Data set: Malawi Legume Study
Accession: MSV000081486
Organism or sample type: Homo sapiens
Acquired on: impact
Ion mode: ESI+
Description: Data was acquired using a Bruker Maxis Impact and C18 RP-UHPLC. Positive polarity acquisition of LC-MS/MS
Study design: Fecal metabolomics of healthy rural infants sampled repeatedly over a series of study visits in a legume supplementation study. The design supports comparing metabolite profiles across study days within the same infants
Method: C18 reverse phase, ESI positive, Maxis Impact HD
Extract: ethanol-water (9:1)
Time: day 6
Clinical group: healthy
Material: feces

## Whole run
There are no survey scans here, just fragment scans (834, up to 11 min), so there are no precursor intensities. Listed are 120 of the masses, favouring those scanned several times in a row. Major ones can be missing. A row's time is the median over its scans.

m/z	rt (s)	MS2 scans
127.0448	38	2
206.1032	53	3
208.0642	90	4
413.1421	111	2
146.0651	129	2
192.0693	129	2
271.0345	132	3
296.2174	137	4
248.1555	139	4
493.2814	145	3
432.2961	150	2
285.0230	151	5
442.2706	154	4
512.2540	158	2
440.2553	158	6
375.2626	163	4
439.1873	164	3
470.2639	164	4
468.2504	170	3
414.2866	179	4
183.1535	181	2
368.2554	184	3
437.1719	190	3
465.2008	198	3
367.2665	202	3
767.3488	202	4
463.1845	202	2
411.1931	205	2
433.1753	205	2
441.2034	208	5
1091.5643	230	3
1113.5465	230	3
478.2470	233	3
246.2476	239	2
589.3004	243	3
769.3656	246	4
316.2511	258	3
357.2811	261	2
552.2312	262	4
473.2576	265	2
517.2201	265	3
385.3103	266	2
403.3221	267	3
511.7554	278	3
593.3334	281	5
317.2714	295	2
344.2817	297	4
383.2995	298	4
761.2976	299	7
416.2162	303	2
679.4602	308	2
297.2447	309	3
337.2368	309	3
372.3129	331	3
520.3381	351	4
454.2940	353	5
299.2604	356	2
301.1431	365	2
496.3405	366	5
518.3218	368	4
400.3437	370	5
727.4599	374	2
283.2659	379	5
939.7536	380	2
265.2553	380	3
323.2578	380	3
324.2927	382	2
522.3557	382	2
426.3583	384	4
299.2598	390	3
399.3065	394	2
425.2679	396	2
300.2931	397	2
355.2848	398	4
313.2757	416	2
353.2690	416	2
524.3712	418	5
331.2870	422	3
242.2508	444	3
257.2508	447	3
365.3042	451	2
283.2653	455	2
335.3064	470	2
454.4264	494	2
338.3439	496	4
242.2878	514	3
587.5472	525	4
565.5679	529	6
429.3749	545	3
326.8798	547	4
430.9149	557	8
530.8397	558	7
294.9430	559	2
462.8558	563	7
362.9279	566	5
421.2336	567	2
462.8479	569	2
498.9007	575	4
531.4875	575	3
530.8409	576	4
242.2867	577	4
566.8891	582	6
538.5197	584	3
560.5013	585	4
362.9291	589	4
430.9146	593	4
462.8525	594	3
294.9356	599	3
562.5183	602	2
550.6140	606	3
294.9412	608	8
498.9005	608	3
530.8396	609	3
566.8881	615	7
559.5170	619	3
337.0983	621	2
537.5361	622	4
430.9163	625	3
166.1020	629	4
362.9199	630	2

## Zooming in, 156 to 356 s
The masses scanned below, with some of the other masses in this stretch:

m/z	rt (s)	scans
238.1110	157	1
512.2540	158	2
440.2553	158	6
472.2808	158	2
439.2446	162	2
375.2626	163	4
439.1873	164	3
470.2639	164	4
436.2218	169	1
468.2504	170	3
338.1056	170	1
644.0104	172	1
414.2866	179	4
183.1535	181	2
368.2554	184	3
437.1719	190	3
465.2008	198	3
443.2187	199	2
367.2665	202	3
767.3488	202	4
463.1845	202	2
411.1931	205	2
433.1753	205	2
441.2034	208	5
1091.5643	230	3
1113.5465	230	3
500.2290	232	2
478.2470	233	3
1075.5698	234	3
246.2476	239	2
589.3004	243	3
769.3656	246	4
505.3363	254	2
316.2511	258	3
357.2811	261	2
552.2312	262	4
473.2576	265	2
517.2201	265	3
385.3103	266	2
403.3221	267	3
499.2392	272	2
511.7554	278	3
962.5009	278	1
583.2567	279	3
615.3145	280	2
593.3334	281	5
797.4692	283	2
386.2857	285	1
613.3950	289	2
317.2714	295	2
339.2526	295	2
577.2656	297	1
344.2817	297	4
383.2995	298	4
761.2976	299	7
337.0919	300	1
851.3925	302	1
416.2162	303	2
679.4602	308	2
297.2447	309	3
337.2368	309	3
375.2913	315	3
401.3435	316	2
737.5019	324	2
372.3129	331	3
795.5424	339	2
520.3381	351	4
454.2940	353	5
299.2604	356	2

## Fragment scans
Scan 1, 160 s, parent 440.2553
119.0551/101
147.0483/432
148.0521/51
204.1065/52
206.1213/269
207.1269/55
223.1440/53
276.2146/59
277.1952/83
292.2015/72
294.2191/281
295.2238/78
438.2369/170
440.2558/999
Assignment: Ion formula C25H34N3O4+; adduct and structure open. This scan alone may not settle the call.

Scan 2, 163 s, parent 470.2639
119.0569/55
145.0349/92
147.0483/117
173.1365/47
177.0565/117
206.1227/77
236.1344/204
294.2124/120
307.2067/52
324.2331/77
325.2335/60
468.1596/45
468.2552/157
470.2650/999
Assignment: Ion formula probably C26H36N3O5+. This scan alone may not settle the call.

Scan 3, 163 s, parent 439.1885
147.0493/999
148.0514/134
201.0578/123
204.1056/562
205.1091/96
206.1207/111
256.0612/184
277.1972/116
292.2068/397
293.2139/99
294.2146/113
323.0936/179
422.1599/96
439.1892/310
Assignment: Ion formula probably C24H27N2O6+. This scan alone may not settle the call.

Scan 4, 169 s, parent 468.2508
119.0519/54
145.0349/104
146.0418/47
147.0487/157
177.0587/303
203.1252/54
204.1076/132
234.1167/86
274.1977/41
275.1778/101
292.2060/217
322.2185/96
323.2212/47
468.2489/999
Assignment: Fragments: 322.2185 C22H28NO+, 292.2060 C21H26N+, 275.1778 C21H23+. Likely formula C26H33N3O5 ([M+H]+, ion C26H34N3O5+).
Candidates for C26H33N3O5 [M+H]+, with the chance of each: COc1cc(C=CC(=O)NCCCCNCCCNC(=O)C=Cc2ccc(O)cc2)ccc1O, p=0.20; COc1cc(C=CC(=O)N(CCCN)CCCCNC(=O)C=Cc2ccc(O)cc2)ccc1O, p=0.08; COc1cc(C=CC(=O)NCCCNCCCCNC(=O)C=Cc2ccc(O)cc2)ccc1O, p=0.08; COc1cc(C=CC(=O)N(CCCCN)CCCNC(=O)C=Cc2ccc(O)cc2)ccc1O, p=0.05; not listed, p=0.59

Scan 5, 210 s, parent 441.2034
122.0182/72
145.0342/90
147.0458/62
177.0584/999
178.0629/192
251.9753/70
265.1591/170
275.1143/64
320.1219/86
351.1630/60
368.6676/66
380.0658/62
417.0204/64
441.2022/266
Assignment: Likely Diferuloyl putrescine, COc1cc(C=CC(=O)NCCCCNC(=O)C=Cc2ccc(O)c(OC)c2)ccc1O or a close isomer (C24H28N2O6, [M+H]+). Likely class: Cinnamic acids and derivatives.
Candidates for C24H28N2O6 [M+H]+, with the chance of each: Diferuloyl putrescine, COc1cc(C=CC(=O)NCCCCNC(=O)C=Cc2ccc(O)c(OC)c2)ccc1O, p=0.41; not listed, p=0.59

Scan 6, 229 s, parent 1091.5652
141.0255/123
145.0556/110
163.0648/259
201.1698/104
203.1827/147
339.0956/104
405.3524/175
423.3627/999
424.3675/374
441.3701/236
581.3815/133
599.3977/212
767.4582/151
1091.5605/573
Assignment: Likely formula C53H86O23 ([M+H]+, ion C53H87O23+).
Candidates for C53H86O23 [M+H]+, with the chance of each: CC1(C)CC(OC2OCC(O)C(O)C2O)C2(C)CCC3(C)C(=CCC4C5(C)CCC(OC6OC(C(=O)O)C(O)C(O)C6OC6OC(CO)C(O)C(O)C6OC6OC(CO)C(O)C(O)C6O)C(C)(CO)C5CCC43C)C2C1 (in silico), p=0.09; CC1(C)CC2C3=CCC4C5(C)CCC(OC6OC(C(=O)O)C(O)C(O)C6OC6OC(CO)C(O)C(O)C6OC6OC(CO)C(O)C(O)C6O)C(C)(CO)C5CCC4(C)C3(C)CCC2(C)CC1OC1OCC(O)C(O)C1O, p=0.08; not listed, p=0.83

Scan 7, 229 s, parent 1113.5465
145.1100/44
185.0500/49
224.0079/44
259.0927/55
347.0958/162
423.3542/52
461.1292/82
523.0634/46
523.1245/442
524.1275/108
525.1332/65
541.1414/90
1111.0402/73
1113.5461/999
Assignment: Appears at about the same time as scan 6, and together they fit one molecule, C53H86O23, as [M+H]+ there and [M+Na]+ here. The ion is then C53H86NaO23+.

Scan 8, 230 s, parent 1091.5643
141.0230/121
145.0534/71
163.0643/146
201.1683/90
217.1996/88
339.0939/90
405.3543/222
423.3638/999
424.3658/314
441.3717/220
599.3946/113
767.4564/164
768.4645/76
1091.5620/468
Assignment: Assigned ions: 423.3638 C30H47O+, 405.3543 C30H45+. Likely formula C53H86O23 ([M+H]+, ion C53H87O23+).
Candidates for C53H86O23 [M+H]+, with the chance of each: CC1(C)CC(OC2OCC(O)C(O)C2O)C2(C)CCC3(C)C(=CCC4C5(C)CCC(OC6OC(C(=O)O)C(O)C(O)C6OC6OC(CO)C(O)C(O)C6OC6OC(CO)C(O)C(O)C6O)C(C)(CO)C5CCC43C)C2C1 (in silico), p=0.09; CC1(C)CC2C3=CCC4C5(C)CCC(OC6OC(C(=O)O)C(O)C(O)C6OC6OC(CO)C(O)C(O)C6OC6OC(CO)C(O)C(O)C6O)C(C)(CO)C5CCC4(C)C3(C)CCC2(C)CC1OC1OCC(O)C(O)C1O, p=0.08; not listed, p=0.83

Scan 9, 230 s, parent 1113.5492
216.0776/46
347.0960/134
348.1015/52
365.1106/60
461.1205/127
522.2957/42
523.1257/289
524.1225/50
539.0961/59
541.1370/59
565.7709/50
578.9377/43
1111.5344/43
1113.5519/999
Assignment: Appears at about the same time as scan 6, and the two masses fit one molecule, C53H86O23, as [M+H]+ there and [M+Na]+ here. The ion is then C53H86NaO23+.

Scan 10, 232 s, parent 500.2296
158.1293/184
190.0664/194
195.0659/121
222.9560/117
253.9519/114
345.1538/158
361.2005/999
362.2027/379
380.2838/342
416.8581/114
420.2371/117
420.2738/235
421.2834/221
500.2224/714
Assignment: Neutral losses: SO3 to 420.2738. Formula: undetermined. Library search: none.

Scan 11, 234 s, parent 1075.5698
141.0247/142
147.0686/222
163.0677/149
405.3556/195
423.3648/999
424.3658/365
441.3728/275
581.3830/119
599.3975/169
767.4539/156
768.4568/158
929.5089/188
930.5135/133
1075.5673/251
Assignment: Neutral losses: C6H10O4 to 929.5089. Fragments: 929.5089 C47H77O18+, 441.3728 C30H49O2+, 423.3648 C30H47O+, 405.3556 C23H49O5+. Likely CC1OC(OC2CC(C)(C)CC3C4=CCC5C6(C)CCC(OC7OC(C(=O)O)C(O)C(O)C7OC7OC(CO)C(O)C(O)C7OC7OCC(O)C(O)C7O)C(C)(CO)C6CCC5(C)C4(C)CCC23C)C(O)C(O)C1O or a close isomer (C53H86O22, [M+H]+).
Candidates for C53H86O22 [M+H]+, with the chance of each: CC1OC(OC2C(OC3C(OC4CCC5(C)C(CCC6(C)C5CC=C5C7CC(C)(C)CC(O)C7(C)CCC56C)C4(C)CO)OC(C(=O)O)C(O)C3O)OC(CO)C(O)C2OC2OCC(O)C(O)C2O)C(O)C(O)C1O, p=0.19; CC1OC(OC2CC(C)(C)CC3C4=CCC5C6(C)CCC(OC7OC(C(=O)O)C(O)C(O)C7OC7OC(CO)C(O)C(O)C7OC7OCC(O)C(O)C7O)C(C)(CO)C6CCC5(C)C4(C)CCC23C)C(O)C(O)C1O, p=0.19; soysaponin A2, CC1OC(OC2C(OC3CC(C)(C)CC4C5=CCC6C7(C)CCC(OC8OC(C(=O)O)C(O)C(O)C8OC8OC(CO)C(O)C(O)C8O)C(C)(CO)C7CCC6(C)C5(C)CCC34C)OCC(O)C2O)C(O)C(O)C1O, p=0.08; CC1OC(OC2C(OC3C(OC4CCC5(C)C(CCC6(C)C5CC=C5C7CC(C)(C)CC(OC8OCC(O)C(O)C8O)C7(C)CCC56C)C4(C)CO)OC(C(=O)O)C(O)C3O)OC(CO)C(O)C2O)C(O)C(O)C1O, p=0.06; CC1OC(OC2C(OC3C(OC4CCC5(C)C(CCC6(C)C5CC=C5C7CC(C)(COC8OC(CO)C(O)C(O)C8O)CC(O)C7(C)CCC56C)C4(C)C)OC(C(=O)O)C(O)C3O)OCC(O)C2O)C(O)C(O)C1O, p=0.03; not listed, p=0.45

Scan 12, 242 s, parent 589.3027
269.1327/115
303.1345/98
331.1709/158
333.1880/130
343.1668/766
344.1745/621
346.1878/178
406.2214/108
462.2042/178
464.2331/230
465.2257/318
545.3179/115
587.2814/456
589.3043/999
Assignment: Fragments: 465.2257 C28H33O6+, 464.2331 C30H30N3O2+, 406.2214 C22H32NO6+, 344.1745 C22H22N3O+, 331.1709 C23H23O2+, 269.1327 C21H17+. Ion formula probably C33H41N4O6+.
Candidates for C33H40N4O6 [M+H]+, with the chance of each: C=CC1=C(C)C(CC2=NC(=Cc3[nH]c(CC4NC(=O)C(C)=C4CC)c(C)c3CCC(=O)O)C(CCC(=O)O)=C2C)NC1=O, p=0.38; not listed, p=0.62

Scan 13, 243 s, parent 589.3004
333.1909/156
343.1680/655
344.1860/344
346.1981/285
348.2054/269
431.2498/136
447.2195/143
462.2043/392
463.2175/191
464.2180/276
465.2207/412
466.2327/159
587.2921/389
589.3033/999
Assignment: Likely formula C33H40N4O6 ([M+H]+, ion C33H41N4O6+). This scan alone may not settle the call.
Candidates for C33H40N4O6 [M+H]+, with the chance of each: C=CC1=C(C)C(CC2=NC(=Cc3[nH]c(CC4NC(=O)C(C)=C4CC)c(C)c3CCC(=O)O)C(CCC(=O)O)=C2C)NC1=O, p=0.30; C=CC1=C(C)C(=O)NC1CC1=NC(=Cc2[nH]c(CC3NC(=O)C(CC)=C3C)c(C)c2CCC(=O)O)C(CCC(=O)O)=C1C, p=0.03; not listed, p=0.67

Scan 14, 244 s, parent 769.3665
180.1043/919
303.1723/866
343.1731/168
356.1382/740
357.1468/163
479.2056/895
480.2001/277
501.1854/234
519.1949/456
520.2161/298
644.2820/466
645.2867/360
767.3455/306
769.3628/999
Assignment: Assigned ions: 645.2867 C34H45O12+, 356.1382 C22H18N3O2+. Ion formula probably C39H53N4O12+. Likely class: Tetrapyrroles and derivatives.

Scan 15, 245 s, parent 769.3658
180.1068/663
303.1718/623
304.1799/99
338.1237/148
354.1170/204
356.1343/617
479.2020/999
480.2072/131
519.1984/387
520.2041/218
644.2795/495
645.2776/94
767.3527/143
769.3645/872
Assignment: Fragments: 644.2795 C32H42N3O11+, 356.1343 C16H22NO8+, 338.1237 C16H20NO7+, 303.1718 C17H23N2O3+. Likely formula C39H52N4O12 ([M+H]+, ion C39H53N4O12+). Likely class: Tetrapyrroles and derivatives.

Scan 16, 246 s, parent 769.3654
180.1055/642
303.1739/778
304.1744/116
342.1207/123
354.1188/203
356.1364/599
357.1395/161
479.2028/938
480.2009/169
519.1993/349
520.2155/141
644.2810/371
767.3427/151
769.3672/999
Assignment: Fragments: 479.2028 C23H31N2O9+, 354.1188 C16H20NO8+, 303.1739 C22H23O+. Likely formula C39H52N4O12 ([M+H]+, ion C39H53N4O12+). Likely class: Tetrapyrroles and derivatives.

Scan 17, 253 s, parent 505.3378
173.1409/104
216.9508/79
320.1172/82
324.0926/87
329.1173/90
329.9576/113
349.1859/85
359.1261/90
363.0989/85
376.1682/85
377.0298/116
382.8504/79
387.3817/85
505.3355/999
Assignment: Ion formula probably C24H50NaO9+. This ion alone may not settle the call.

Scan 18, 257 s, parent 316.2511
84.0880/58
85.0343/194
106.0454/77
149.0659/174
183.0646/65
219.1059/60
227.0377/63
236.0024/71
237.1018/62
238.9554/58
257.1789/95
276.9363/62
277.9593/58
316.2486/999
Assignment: Neutral losses: C3H9N to 257.1789. Ion formula probably C17H34NO4+. This scan alone may not settle the call.

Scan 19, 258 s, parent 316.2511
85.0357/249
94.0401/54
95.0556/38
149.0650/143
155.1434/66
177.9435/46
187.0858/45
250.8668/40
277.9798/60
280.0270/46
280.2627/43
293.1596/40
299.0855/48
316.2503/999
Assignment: Ion formula C17H34NO4+; adduct and structure open. This scan alone may not settle the call.

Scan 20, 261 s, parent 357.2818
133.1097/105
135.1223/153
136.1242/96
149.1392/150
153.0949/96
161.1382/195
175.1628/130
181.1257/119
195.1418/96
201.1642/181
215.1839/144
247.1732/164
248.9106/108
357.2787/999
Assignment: Ion formula C24H37O2+; adduct and structure open. This scan alone may not settle the call. Some main peaks are unassigned, so the spectrum may be mixed.

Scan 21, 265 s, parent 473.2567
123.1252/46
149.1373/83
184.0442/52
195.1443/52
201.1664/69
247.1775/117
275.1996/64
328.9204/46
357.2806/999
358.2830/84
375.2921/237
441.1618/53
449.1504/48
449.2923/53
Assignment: Fragments: 375.2921 C24H39O3+, 357.2806 C21H41O2S+, 275.1996 C18H27O2+, 201.1664 C12H25S+. Likely formula C24H40O7S ([M+H]+, ion C24H41O7S+). Likely class: Steroids and steroid derivatives.

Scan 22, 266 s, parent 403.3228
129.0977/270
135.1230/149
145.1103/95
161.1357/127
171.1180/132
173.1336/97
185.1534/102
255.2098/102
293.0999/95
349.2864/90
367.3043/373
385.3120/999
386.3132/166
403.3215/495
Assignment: Neutral losses: H2O to 385.3120. Fragments: 385.3120 C26H41O2+, 349.2864 C26H37+, 255.2098 C19H27+, 185.1534 C11H21O2+, 173.1336 C13H17+, 171.1180 C13H15+. Ion formula probably C26H43O3+.
Candidates for C26H42O3 [M+H]+, with the chance of each: CC(CCCC(C)(C)O)C1CCC2C(C=CC3=CC(O)CC(O)C3)=CCCC21C, p=0.20; CC(=O)C12CCCCC1CC1C3CC(C)C4(O)CC(O)CCC4(C)C3CCC12C, p=0.09; CC(CCCC(C)(C)O)C1CCC2C(=CC=C3CC(O)CCC3=O)CCCC21C, p=0.07; not listed, p=0.64

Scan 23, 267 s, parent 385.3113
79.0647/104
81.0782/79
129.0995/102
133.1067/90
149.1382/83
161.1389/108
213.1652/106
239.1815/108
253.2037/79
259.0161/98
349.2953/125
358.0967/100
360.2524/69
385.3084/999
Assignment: Ion formula probably C26H41O2+. This scan alone may not settle the call.

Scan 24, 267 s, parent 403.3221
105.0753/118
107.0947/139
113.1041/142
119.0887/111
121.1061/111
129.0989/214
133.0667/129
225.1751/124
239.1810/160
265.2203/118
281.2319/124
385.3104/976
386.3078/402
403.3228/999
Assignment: Neutral losses: H2O to 385.3104. Ion formula probably C26H43O3+.

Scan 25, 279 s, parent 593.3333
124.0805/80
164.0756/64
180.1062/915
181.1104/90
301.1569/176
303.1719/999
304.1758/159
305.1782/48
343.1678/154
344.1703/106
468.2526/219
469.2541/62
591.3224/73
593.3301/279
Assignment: Likely formula C33H44N4O6 ([M+H]+, ion C33H45N4O6+). Likely class: Tetrapyrroles and derivatives.
Candidates for C33H44N4O6 [M+H]+, with the chance of each: Urobilinogen, CCC1=C(C)C(Cc2[nH]c(Cc3[nH]c(CC4NC(=O)C(C)=C4CC)c(C)c3CCC(=O)O)c(CCC(=O)O)c2C)NC1=O, p=0.47; CCC1=C(C)C(Cc2[nH]c(Cc3[nH]c(CC4NC(=O)C(CC)=C4C)c(C)c3CCC(=O)O)c(CCC(=O)O)c2C)NC1=O, p=0.14; not listed, p=0.39

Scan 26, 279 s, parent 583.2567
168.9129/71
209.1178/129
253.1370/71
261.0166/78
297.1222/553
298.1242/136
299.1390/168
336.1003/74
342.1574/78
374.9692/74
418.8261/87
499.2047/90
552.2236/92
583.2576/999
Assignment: Assigned product ions: 299.1390 C17H19N2O3+, 297.1222 C17H17N2O3+. Ion formula probably C33H35N4O6+.

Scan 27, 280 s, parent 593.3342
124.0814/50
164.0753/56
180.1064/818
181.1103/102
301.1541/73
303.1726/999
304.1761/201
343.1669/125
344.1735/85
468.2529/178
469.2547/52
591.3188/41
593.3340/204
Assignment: Likely formula C33H44N4O6 ([M+H]+, ion C33H45N4O6+). Likely class: Tetrapyrroles and derivatives.
Candidates for C33H44N4O6 [M+H]+, with the chance of each: Urobilinogen, CCC1=C(C)C(Cc2[nH]c(Cc3[nH]c(CC4NC(=O)C(C)=C4CC)c(C)c3CCC(=O)O)c(CCC(=O)O)c2C)NC1=O, p=0.47; CCC1=C(C)C(Cc2[nH]c(Cc3[nH]c(CC4NC(=O)C(CC)=C4C)c(C)c3CCC(=O)O)c(CCC(=O)O)c2C)NC1=O, p=0.14; not listed, p=0.39

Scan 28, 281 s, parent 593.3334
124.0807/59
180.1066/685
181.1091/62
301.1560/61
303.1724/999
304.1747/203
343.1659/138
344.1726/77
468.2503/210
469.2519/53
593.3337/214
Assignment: Assigned product ions: 343.1659 C19H23N2O4+, 301.1560 C17H21N2O3+. Likely formula C33H44N4O6 ([M+H]+, ion C33H45N4O6+). Likely class: Tetrapyrroles and derivatives.
Candidates for C33H44N4O6 [M+H]+, with the chance of each: Urobilinogen, CCC1=C(C)C(Cc2[nH]c(Cc3[nH]c(CC4NC(=O)C(C)=C4CC)c(C)c3CCC(=O)O)c(CCC(=O)O)c2C)NC1=O, p=0.47; CCC1=C(C)C(Cc2[nH]c(Cc3[nH]c(CC4NC(=O)C(CC)=C4C)c(C)c3CCC(=O)O)c(CCC(=O)O)c2C)NC1=O, p=0.14; not listed, p=0.39

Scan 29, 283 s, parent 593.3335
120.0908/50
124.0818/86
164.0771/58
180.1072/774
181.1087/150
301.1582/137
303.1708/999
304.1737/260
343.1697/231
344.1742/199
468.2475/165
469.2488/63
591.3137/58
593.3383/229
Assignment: Assigned ions: 343.1697 C24H23O2+, 303.1708 C17H23N2O3+. Likely formula C33H44N4O6 ([M+H]+, ion C33H45N4O6+). Likely class: Tetrapyrroles and derivatives.
Candidates for C33H44N4O6 [M+H]+, with the chance of each: Urobilinogen, CCC1=C(C)C(Cc2[nH]c(Cc3[nH]c(CC4NC(=O)C(C)=C4CC)c(C)c3CCC(=O)O)c(CCC(=O)O)c2C)NC1=O, p=0.47; CCC1=C(C)C(Cc2[nH]c(Cc3[nH]c(CC4NC(=O)C(CC)=C4C)c(C)c3CCC(=O)O)c(CCC(=O)O)c2C)NC1=O, p=0.14; not listed, p=0.39

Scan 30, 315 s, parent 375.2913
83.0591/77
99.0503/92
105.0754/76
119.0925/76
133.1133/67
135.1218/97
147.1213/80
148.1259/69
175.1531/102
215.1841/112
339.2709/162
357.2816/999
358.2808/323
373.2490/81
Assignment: Fragment formulas: 357.2816 C24H37O2+, 339.2709 C24H35O+. Ion formula C24H39O3+; adduct and structure open. Likely class: Steroids and steroid derivatives.

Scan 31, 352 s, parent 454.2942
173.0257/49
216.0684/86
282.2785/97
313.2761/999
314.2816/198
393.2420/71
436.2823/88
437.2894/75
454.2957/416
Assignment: Peaks explained: 313.2761 C19H37O3+, 282.2785 C18H36NO+. lysophosphatidylethanolamine; LPE 16:0; C21H44NO7P; [M+H]+.

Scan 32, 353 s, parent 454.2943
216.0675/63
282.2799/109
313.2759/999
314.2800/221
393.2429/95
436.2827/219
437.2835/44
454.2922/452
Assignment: Fragment formulas: 436.2827 C21H43NO6P+, 313.2759 C19H37O3+. Level 3: LPE 16:0 | C21H44NO7P | [M+H]+.

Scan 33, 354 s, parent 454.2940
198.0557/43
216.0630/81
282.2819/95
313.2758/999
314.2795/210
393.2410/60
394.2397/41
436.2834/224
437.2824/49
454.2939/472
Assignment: Assigned ions: 436.2834 C21H43NO6P+, 313.2758 C19H37O3+, 216.0630 C5H15NO6P+. Level 3: LPE 16:0 | C21H44NO7P | [M+H]+.

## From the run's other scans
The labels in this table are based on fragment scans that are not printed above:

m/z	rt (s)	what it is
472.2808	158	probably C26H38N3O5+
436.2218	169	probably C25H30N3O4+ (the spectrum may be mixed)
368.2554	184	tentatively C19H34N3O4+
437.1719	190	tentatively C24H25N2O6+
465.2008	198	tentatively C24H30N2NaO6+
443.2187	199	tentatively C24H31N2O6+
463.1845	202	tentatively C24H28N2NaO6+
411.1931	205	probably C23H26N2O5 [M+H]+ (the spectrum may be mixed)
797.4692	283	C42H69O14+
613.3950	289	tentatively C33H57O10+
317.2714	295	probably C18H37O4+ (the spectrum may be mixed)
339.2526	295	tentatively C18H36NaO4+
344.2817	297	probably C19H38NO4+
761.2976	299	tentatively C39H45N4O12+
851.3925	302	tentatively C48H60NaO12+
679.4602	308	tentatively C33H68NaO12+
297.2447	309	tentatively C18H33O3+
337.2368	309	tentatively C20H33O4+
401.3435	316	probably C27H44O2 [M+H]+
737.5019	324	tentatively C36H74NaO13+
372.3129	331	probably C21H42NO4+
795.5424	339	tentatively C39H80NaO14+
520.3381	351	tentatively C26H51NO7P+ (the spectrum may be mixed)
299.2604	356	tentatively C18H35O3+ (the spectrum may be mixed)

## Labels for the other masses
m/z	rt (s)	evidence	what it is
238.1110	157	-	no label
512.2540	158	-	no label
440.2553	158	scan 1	probably C25H34N3O4+
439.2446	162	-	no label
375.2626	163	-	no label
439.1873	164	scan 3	tentatively C24H27N2O6+
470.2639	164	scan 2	tentatively C26H36N3O5+
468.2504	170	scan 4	probably C26H33N3O5 [M+H]+
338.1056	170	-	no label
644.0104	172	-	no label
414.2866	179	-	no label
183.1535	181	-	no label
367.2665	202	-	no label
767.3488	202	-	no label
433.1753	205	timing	probably [M+Na]+ of the molecule that gives 411.1931 (C23H26N2O5)
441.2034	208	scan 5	likely Diferuloyl putrescine or an isomer, C24H28N2O6 [M+H]+
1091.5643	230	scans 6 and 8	probably C53H86O23 [M+H]+
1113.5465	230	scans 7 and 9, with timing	probably [M+Na]+ of the molecule that gives 1091.5643 (C53H86O23)
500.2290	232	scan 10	no label
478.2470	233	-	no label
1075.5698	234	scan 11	likely CC1OC(OC2CC(C)(C)CC3C4=CCC5C6(C)CCC(OC7OC(C(=O)O)C(O)C(O)C7OC7OC(CO)C(O)C(O)C7OC7OCC(O)C(O)C7O)C(C)(CO)C6CCC5(C)C4(C)CCC23C)C(O)C(O)C1O or an isomer, C53H86O22 [M+H]+
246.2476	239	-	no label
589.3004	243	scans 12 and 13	probably C33H40N4O6 [M+H]+
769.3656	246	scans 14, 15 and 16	probably C39H52N4O12 [M+H]+
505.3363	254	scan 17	tentatively C24H50NaO9+
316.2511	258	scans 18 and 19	tentatively C17H34NO4+
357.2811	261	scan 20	probably C24H37O2+ (the spectrum may be mixed)
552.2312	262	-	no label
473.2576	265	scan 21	probably C24H40O7S [M+H]+
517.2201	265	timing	probably [M+2Na-H]+ of the molecule that gives 473.2576 (C24H40O7S)
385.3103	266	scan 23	tentatively C26H41O2+
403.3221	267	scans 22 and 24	tentatively C26H43O3+
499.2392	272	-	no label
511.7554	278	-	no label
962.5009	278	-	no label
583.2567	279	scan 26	tentatively C33H35N4O6+
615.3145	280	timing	probably [M+Na]+ of the molecule that gives 593.3334 (C33H44N4O6)
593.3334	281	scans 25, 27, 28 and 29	probably C33H44N4O6 [M+H]+
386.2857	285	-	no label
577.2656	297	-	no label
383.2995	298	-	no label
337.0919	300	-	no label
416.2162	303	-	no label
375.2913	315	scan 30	C24H39O3+
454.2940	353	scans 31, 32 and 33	LPE 16:0, C21H44NO7P [M+H]+

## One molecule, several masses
- At 205 s, 2 masses probably come from one molecule, C23H26N2O5: 411.1931 [M+H]+ and 433.1753 [M+Na]+.
- At 230 s, 2 masses probably come from one molecule, C53H86O23: 1091.5643 [M+H]+ and 1113.5465 [M+Na]+.
- At 265 s, 2 masses probably come from one molecule, C24H40O7S: 473.2576 [M+H]+ and 517.2201 [M+2Na-H]+.
- At 281 s, 2 masses probably come from one molecule, C33H44N4O6: 593.3334 [M+H]+ and 615.3145 [M+Na]+.